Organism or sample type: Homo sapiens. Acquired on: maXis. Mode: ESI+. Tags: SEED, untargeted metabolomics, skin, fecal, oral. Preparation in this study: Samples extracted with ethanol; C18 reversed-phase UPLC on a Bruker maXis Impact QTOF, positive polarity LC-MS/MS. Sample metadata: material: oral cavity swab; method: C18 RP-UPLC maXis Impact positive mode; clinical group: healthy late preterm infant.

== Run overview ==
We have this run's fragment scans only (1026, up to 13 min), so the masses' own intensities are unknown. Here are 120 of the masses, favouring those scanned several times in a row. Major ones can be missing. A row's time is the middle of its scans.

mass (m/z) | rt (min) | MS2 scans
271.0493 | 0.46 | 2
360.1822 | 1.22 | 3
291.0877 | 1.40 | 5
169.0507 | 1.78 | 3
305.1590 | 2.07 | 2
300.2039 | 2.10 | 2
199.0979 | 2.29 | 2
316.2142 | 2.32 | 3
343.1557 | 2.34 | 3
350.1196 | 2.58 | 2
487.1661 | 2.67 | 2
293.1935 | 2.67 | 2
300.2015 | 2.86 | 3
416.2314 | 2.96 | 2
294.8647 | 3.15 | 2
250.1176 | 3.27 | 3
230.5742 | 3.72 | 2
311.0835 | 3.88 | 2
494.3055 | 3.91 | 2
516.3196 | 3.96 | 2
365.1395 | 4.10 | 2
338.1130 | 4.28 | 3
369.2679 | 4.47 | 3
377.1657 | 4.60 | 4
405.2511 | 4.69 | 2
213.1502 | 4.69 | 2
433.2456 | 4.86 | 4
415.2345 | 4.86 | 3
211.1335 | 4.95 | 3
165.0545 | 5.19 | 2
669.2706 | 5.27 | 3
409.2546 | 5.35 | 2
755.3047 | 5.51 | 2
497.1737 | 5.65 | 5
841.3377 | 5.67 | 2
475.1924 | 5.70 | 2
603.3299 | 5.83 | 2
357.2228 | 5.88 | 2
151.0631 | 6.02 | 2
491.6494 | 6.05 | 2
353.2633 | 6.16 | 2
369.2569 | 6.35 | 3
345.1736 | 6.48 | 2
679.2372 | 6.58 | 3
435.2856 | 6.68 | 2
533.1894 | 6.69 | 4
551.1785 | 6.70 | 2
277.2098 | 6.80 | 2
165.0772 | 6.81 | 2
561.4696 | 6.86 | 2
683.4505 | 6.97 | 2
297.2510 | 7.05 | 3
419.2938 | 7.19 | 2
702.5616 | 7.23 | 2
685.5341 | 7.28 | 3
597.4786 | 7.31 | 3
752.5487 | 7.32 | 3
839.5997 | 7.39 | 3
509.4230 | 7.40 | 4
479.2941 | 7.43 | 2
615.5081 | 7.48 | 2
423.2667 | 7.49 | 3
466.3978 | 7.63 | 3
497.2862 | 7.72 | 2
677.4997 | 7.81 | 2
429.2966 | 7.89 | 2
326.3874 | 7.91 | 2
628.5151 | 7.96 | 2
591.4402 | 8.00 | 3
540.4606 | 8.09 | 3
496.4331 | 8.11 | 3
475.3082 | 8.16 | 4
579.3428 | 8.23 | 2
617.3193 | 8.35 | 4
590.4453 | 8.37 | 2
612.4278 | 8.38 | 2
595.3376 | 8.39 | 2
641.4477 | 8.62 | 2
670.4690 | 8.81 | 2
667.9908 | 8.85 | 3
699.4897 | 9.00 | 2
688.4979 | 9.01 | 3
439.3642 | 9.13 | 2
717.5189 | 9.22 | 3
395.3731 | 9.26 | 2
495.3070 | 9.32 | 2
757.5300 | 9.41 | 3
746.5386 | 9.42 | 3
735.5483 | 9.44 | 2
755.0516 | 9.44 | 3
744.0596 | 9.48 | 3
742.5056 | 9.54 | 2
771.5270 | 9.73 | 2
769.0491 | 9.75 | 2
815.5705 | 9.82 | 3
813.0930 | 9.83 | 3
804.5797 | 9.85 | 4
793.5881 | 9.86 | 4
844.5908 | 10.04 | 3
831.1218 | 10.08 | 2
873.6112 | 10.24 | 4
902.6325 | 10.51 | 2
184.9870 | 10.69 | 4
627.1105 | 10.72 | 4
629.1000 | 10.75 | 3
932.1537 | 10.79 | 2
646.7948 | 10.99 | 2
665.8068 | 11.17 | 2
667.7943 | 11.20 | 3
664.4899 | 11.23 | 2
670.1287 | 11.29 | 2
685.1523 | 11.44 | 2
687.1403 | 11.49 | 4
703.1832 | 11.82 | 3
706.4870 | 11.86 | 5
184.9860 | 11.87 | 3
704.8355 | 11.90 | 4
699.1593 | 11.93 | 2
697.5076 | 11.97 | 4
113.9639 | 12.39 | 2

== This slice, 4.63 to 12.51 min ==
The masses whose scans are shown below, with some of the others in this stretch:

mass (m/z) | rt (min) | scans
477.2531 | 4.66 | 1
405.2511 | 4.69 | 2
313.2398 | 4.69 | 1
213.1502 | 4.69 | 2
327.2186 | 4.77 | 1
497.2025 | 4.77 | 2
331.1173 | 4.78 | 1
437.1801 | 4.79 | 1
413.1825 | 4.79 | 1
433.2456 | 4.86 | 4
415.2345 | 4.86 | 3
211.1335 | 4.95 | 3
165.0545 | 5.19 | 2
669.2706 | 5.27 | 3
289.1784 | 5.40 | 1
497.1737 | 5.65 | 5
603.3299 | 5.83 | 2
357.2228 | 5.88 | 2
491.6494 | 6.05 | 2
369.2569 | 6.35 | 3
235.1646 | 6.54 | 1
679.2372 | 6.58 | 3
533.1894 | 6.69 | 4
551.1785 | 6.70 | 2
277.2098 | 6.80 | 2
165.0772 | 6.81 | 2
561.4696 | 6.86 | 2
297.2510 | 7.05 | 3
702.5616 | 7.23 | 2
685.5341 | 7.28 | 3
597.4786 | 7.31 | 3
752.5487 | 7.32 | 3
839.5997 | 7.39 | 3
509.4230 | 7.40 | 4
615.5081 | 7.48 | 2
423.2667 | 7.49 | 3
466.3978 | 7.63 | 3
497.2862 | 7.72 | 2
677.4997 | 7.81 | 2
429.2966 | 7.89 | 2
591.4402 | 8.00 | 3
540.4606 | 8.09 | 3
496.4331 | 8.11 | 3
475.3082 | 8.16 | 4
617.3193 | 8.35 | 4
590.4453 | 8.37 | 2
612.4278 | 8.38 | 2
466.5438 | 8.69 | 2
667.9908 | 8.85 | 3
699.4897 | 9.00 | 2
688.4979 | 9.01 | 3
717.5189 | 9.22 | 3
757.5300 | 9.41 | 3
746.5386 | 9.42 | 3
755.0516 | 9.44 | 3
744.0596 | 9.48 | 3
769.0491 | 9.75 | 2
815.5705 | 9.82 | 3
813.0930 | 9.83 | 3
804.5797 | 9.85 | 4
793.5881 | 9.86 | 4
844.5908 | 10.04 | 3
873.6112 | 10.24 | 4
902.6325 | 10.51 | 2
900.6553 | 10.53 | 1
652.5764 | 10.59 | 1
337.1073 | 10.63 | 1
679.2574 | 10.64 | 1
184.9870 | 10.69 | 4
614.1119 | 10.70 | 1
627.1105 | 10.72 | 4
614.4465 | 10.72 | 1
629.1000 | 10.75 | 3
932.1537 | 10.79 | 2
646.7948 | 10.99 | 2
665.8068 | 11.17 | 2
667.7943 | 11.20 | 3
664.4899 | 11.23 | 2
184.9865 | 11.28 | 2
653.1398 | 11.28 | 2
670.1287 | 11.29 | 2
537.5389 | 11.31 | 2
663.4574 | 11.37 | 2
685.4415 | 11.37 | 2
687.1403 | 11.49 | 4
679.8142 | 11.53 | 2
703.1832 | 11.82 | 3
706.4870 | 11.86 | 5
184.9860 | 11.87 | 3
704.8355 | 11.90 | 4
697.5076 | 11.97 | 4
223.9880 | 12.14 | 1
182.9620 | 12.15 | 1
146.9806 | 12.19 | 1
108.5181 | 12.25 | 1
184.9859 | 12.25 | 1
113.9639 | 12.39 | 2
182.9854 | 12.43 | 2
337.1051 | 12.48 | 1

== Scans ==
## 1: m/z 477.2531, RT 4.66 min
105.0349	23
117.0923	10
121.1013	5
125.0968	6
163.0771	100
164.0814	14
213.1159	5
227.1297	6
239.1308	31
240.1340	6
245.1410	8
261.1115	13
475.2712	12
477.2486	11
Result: Ion formula C26H37O8+; adduct and structure open. This scan alone may not settle the call.
Possible structures for C13H18O4 [2M+H]+ (probability):
  1-(2-hydroxypropoxy)propan-2-yl benzoate, CC(O)COCC(C)OC(=O)c1ccccc1, p=0.27
  3-(3-hydroxypropoxy)propyl benzoate, O=C(OCCCOCCCO)c1ccccc1, p=0.10
  1-(1-hydroxypropan-2-yloxy)propan-2-yl benzoate, CC(CO)OCC(C)OC(=O)c1ccccc1, p=0.06
  2-(2-hydroxypropoxy)propyl benzoate, CC(O)COC(C)COC(=O)c1ccccc1, p=0.05
  other, p=0.52
Peak assignments:
  105.0349 C7H5O+
  117.0923 C6H13O2+
  121.1013 C9H13+
  125.0968 C8H13O+
  163.0771 C10H11O2+
  213.1159 C11H17O4+
  227.1297 C12H19O4+
  239.1308 C13H19O4+
  245.1410 C12H21O5+
  261.1115 C15H17O4+
  477.2486 precursor

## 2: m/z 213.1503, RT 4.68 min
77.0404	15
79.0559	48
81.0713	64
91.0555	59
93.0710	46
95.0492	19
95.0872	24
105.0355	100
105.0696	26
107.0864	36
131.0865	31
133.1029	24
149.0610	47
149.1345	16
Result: Ion formula C12H21O3+; adduct and structure open. This scan alone may not settle the call.
Peak assignments:
  77.0404 C6H5+
  79.0559 C6H7+
  81.0713 C6H9+
  91.0555 C7H7+
  93.0710 C7H9+
  95.0492 C6H7O+
  95.0872 C7H11+
  105.0355 C7H5O+
  105.0696 C8H9+
  107.0864 C8H11+
  131.0865 C10H11+
  133.1029 C10H13+
  149.1345 C11H17+

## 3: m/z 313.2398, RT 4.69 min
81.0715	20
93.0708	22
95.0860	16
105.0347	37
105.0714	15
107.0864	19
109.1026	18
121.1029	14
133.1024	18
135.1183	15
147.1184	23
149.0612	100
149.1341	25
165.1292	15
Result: Best ion formula, uncertain: C18H33O4+.
Peak assignments:
  81.0715 C6H9+
  93.0708 C7H9+
  95.0860 C7H11+
  105.0347 C7H5O+
  105.0714 C8H9+
  107.0864 C8H11+
  109.1026 C8H13+
  121.1029 C9H13+
  133.1024 C10H13+
  135.1183 C10H15+
  147.1184 C11H15+
  149.0612 C9H9O2+
  149.1341 C11H17+
  165.1292 C11H17O+

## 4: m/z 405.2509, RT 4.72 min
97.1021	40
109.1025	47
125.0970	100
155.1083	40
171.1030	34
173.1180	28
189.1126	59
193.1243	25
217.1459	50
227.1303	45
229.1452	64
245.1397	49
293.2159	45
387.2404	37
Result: Best ion formula, uncertain: C20H37O8+.
Peak assignments:
  97.1021 C7H13+
  109.1025 C8H13+
  125.0970 C8H13O+
  155.1083 C9H15O2+
  171.1030 C9H15O3+
  173.1180 C9H17O3+
  189.1126 C9H17O4+
  193.1243 C12H17O2+
  217.1459 C11H21O4+
  227.1303 C12H19O4+
  229.1452 C12H21O4+
  245.1397 C12H21O5+
  293.2159 C18H29O3+
  387.2404 C20H35O7+

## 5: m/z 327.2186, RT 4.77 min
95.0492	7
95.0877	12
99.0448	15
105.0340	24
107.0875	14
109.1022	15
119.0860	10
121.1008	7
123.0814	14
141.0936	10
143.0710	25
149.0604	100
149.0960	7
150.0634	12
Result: C18H31O5+; most likely C18H30O5 as [M+H]+. No structure assigned.
Peak assignments:
  95.0492 C6H7O+
  95.0877 C7H11+
  99.0448 C5H7O2+
  105.0340 C7H5O+
  107.0875 C8H11+
  109.1022 C8H13+
  119.0860 C9H11+
  121.1008 C9H13+
  123.0814 C8H11O+
  141.0936 C8H13O2+
  143.0710 C7H11O3+
  149.0604 C9H9O2+
  149.0960 C10H13O+

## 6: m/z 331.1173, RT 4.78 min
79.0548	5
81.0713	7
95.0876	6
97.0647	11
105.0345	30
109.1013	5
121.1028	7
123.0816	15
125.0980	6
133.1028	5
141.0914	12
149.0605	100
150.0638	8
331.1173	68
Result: Best ion formula, uncertain: C18H19O6+. This scan alone may not settle the call.
Peak assignments:
  79.0548 C6H7+
  81.0713 C6H9+
  95.0876 C7H11+
  97.0647 C6H9O+
  105.0345 C7H5O+
  109.1013 C8H13+
  121.1028 C9H13+
  123.0816 C8H11O+
  125.0980 C8H13O+
  133.1028 C10H13+
  141.0914 C8H13O2+
  149.0605 C9H9O2+
  331.1173 precursor

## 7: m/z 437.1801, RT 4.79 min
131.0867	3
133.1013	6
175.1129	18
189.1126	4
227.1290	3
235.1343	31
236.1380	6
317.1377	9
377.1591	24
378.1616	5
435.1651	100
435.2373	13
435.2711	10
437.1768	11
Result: C20H30NaO9+; most likely C20H30O9 as [M+Na]+. No structure assigned.

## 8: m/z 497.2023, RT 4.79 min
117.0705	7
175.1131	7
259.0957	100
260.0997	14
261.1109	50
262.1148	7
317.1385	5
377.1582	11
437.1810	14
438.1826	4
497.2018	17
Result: Best ion formula, uncertain: C22H34NaO11+. This scan alone may not settle the call.
Peak assignments:
  117.0705 C9H9+
  175.1131 C12H15O+
  261.1109 C13H18NaO4+
  317.1385 C16H22NaO5+
  437.1810 C20H30NaO9+
  497.2018 precursor

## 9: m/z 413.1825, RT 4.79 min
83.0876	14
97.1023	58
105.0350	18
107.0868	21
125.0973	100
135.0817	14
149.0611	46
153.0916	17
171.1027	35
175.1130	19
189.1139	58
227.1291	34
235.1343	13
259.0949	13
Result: C20H29O9+; most likely C20H28O9 as [M+H]+. No structure assigned. This scan alone may not settle the call.
Peak assignments:
  83.0876 C6H11+
  97.1023 C7H13+
  105.0350 C7H5O+
  107.0868 C8H11+
  125.0973 C8H13O+
  135.0817 C9H11O+
  149.0611 C9H9O2+
  153.0916 C9H13O2+
  171.1027 C9H15O3+
  175.1130 C12H15O+
  189.1139 C9H17O4+
  227.1291 C12H19O4+
  235.1343 C14H19O3+

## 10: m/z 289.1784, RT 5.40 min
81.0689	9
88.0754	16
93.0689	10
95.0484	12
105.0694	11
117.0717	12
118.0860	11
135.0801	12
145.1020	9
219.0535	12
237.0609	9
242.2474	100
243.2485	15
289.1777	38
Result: Small ions: 118.0860 C5H12NO2+, 88.0754 C4H10NO+.

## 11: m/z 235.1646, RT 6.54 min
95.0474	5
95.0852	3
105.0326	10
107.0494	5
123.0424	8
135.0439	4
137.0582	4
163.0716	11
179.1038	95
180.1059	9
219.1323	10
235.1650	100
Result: Mass differences fit C4H8 to 179.1038. Formula candidates: C10H23N2O4+ 0.37.

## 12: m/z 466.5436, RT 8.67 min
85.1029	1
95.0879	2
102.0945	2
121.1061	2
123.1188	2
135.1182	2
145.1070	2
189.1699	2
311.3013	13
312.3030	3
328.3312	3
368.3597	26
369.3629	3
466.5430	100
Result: Small ions: 123.1188 C9H15+, 95.0879 C7H11+, 85.1029 C6H13+.

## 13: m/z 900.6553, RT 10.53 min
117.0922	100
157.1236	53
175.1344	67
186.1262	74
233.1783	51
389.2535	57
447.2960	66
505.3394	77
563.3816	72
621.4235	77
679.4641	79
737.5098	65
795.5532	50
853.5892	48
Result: Unknown.

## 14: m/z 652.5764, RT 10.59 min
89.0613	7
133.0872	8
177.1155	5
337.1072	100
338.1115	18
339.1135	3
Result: C36H78NO8+; most likely C36H74O8 as [M+NH4]+. No structure assigned.

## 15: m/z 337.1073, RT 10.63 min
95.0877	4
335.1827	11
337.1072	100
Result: Best ion formula, uncertain: C20H17O5+. Possibly formed in the source.

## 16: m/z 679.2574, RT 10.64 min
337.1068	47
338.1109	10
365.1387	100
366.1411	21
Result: Formula candidates: C33H43O15+ 0.23.

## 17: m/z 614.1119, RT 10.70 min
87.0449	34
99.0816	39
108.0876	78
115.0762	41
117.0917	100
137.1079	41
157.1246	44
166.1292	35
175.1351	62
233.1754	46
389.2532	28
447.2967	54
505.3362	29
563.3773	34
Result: Small ions: 87.0449 C4H7O2+.

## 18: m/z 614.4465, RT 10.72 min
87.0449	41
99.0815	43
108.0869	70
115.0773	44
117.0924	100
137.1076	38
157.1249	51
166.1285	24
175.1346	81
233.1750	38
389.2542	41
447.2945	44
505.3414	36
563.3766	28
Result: Small ions: 87.0449 C4H7O2+.

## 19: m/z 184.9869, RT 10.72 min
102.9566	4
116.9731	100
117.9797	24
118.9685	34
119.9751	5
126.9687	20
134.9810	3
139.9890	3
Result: Likely inorganic or metal-containing ion.

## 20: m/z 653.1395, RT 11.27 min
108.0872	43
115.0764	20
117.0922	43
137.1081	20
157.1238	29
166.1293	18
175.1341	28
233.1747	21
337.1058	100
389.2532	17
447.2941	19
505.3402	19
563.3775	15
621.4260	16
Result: Unassigned.

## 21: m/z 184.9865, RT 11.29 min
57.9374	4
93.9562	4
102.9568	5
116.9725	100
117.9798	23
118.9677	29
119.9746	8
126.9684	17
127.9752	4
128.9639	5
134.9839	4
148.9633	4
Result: Likely inorganic or metal-containing ion.

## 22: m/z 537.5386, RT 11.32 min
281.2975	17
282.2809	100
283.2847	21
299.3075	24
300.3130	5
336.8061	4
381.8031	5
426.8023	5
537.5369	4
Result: [M+H]+ of C34H68N2O2; a weak lead is N-[2-(hexadecanoylamino)ethyl]hexadecanamide, CCCCCCCCCCCCCCCC(=O)NCCNC(=O)CCCCCCCCCCCCCCC or something close to it. Class: Fatty Acyls.
Peak assignments:
  281.2975 C18H37N2+
  282.2809 C18H36NO+
  299.3075 C18H39N2O+
  537.5369 precursor

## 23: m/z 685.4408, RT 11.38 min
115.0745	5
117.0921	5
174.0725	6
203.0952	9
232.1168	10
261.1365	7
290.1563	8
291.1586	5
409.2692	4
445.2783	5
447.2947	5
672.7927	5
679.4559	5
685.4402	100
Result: Best ion formula, uncertain: C42H63NaO4P+. This ion alone may not settle the call.

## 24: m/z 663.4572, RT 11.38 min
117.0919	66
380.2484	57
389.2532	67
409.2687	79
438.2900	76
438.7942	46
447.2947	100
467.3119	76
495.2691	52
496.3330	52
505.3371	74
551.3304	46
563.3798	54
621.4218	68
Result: Ion formula C42H64O4P+; adduct and structure open. This scan alone may not settle the call.

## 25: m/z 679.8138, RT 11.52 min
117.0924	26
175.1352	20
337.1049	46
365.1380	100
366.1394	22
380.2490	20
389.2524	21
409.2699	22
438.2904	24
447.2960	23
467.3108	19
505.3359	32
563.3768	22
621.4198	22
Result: Not annotated.

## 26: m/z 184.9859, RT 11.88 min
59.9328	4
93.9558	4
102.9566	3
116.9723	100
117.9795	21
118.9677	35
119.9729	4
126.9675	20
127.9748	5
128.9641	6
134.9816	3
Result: Likely inorganic or metal-containing ion.

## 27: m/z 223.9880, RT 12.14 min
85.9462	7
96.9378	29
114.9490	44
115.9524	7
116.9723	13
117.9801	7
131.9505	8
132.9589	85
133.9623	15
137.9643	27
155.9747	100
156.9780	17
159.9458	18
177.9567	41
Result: Likely inorganic or metal-containing ion.

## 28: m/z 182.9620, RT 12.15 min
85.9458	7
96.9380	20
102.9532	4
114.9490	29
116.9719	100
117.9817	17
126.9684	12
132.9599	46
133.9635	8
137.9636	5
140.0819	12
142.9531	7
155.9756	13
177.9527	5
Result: Likely inorganic or metal-containing ion.

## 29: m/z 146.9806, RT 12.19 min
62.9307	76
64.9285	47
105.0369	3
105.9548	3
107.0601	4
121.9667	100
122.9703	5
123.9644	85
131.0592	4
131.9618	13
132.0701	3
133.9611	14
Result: Likely inorganic or metal-containing ion.

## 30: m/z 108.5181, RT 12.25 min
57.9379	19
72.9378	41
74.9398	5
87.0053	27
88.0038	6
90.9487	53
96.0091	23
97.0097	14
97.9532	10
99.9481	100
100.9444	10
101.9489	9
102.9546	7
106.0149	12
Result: Likely inorganic or metal-containing ion. This scan alone may not settle the call.

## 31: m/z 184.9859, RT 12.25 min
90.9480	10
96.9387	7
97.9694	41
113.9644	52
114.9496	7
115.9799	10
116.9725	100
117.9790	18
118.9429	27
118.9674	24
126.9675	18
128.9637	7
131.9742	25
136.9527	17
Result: Likely inorganic or metal-containing ion. This scan alone may not settle the call.

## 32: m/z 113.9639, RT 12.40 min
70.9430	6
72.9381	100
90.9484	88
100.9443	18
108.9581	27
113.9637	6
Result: Likely inorganic or metal-containing ion.

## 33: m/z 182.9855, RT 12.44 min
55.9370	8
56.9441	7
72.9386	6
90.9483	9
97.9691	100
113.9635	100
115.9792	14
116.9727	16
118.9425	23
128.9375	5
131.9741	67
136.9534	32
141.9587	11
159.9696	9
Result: Likely inorganic or metal-containing ion.

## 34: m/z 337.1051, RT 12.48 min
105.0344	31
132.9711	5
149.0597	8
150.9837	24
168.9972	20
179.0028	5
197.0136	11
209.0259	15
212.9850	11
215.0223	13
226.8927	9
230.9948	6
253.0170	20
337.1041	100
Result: Best ion formula, uncertain: C18H18NaO5+. This scan alone may not settle the call.

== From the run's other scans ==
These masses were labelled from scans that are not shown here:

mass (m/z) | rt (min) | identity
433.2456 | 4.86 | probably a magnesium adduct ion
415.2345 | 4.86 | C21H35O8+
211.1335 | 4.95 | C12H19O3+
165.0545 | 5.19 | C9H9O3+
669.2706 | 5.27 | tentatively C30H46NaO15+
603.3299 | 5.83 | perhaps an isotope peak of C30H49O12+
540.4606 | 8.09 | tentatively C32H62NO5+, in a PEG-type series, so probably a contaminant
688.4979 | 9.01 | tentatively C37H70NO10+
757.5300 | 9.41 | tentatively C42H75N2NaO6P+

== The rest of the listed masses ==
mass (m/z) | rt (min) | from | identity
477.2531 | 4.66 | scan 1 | probably C26H37O8+
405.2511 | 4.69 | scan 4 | tentatively C20H37O8+
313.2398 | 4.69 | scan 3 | tentatively C18H33O4+
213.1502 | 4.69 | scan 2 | probably C12H21O3+
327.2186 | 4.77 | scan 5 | probably C18H30O5 [M+H]+
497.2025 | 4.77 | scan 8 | tentatively C22H34NaO11+
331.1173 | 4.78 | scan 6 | tentatively C18H19O6+
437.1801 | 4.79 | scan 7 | probably C20H30O9 [M+Na]+
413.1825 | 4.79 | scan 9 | probably C20H28O9 [M+H]+
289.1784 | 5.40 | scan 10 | unknown
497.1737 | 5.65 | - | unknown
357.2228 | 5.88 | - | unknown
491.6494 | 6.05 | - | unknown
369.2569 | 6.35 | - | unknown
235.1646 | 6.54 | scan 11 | unknown
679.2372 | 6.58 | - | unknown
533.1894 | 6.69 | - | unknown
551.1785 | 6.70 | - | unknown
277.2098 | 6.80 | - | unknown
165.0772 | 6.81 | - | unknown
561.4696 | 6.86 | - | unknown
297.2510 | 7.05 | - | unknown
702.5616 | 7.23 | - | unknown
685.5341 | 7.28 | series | probably an ethoxylated polymer, one of a series 44.026 Da apart in neutral mass
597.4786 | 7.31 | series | probably an ethoxylated polymer, one of a series 44.026 Da apart in neutral mass
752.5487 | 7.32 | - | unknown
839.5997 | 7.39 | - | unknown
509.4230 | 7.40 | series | probably an ethoxylated polymer, one of a series 44.026 Da apart in neutral mass
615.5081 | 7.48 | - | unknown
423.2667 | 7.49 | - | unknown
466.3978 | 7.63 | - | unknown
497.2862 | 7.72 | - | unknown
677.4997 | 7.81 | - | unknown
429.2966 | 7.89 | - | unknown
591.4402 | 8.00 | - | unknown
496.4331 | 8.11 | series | probably an ethoxylated polymer, one of a series 44.026 Da apart in neutral mass
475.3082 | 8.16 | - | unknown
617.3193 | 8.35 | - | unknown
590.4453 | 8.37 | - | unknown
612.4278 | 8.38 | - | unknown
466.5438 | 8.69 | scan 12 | unknown
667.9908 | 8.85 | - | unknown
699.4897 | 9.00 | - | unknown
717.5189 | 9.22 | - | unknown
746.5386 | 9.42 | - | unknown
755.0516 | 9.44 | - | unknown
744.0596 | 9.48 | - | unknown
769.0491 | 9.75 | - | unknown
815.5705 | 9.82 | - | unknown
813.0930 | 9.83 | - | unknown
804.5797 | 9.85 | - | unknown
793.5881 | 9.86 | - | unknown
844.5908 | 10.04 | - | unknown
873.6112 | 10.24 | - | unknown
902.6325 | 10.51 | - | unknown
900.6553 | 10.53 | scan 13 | unknown
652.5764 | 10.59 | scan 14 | probably C36H74O8 [M+NH4]+
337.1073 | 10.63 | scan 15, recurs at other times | tentatively C20H17O5+ (perhaps background, or a peak's tail)
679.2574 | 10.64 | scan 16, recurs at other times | unknown (perhaps background, or a peak's tail)
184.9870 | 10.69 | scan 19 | probably an inorganic or metal-containing ion
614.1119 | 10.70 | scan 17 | unknown
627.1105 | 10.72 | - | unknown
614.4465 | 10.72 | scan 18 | unknown
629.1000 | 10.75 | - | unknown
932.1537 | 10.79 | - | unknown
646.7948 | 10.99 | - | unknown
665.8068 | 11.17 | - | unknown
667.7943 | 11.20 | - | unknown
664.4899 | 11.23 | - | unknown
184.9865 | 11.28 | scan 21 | probably an inorganic or metal-containing ion
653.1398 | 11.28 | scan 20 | unknown
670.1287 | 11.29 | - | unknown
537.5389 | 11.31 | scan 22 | tentatively N-[2-(hexadecanoylamino)ethyl]hexadecanamide or an isomer, C34H68N2O2 [M+H]+, usually a lab contaminant
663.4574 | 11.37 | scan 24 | probably C42H64O4P+
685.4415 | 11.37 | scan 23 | tentatively C42H63NaO4P+
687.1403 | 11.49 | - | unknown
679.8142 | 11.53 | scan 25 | unknown
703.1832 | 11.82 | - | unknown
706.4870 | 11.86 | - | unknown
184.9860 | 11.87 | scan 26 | probably an inorganic or metal-containing ion
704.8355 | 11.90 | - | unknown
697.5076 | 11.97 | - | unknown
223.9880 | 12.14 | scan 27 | probably an inorganic or metal-containing ion
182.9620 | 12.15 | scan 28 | probably an inorganic or metal-containing ion
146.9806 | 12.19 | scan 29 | probably an inorganic or metal-containing ion
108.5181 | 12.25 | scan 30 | probably an inorganic or metal-containing ion
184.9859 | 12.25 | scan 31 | probably an inorganic or metal-containing ion
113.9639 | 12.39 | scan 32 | probably an inorganic or metal-containing ion
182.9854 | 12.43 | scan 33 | probably an inorganic or metal-containing ion
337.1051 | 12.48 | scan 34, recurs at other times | tentatively C18H18NaO5+ (perhaps background, or a peak's tail)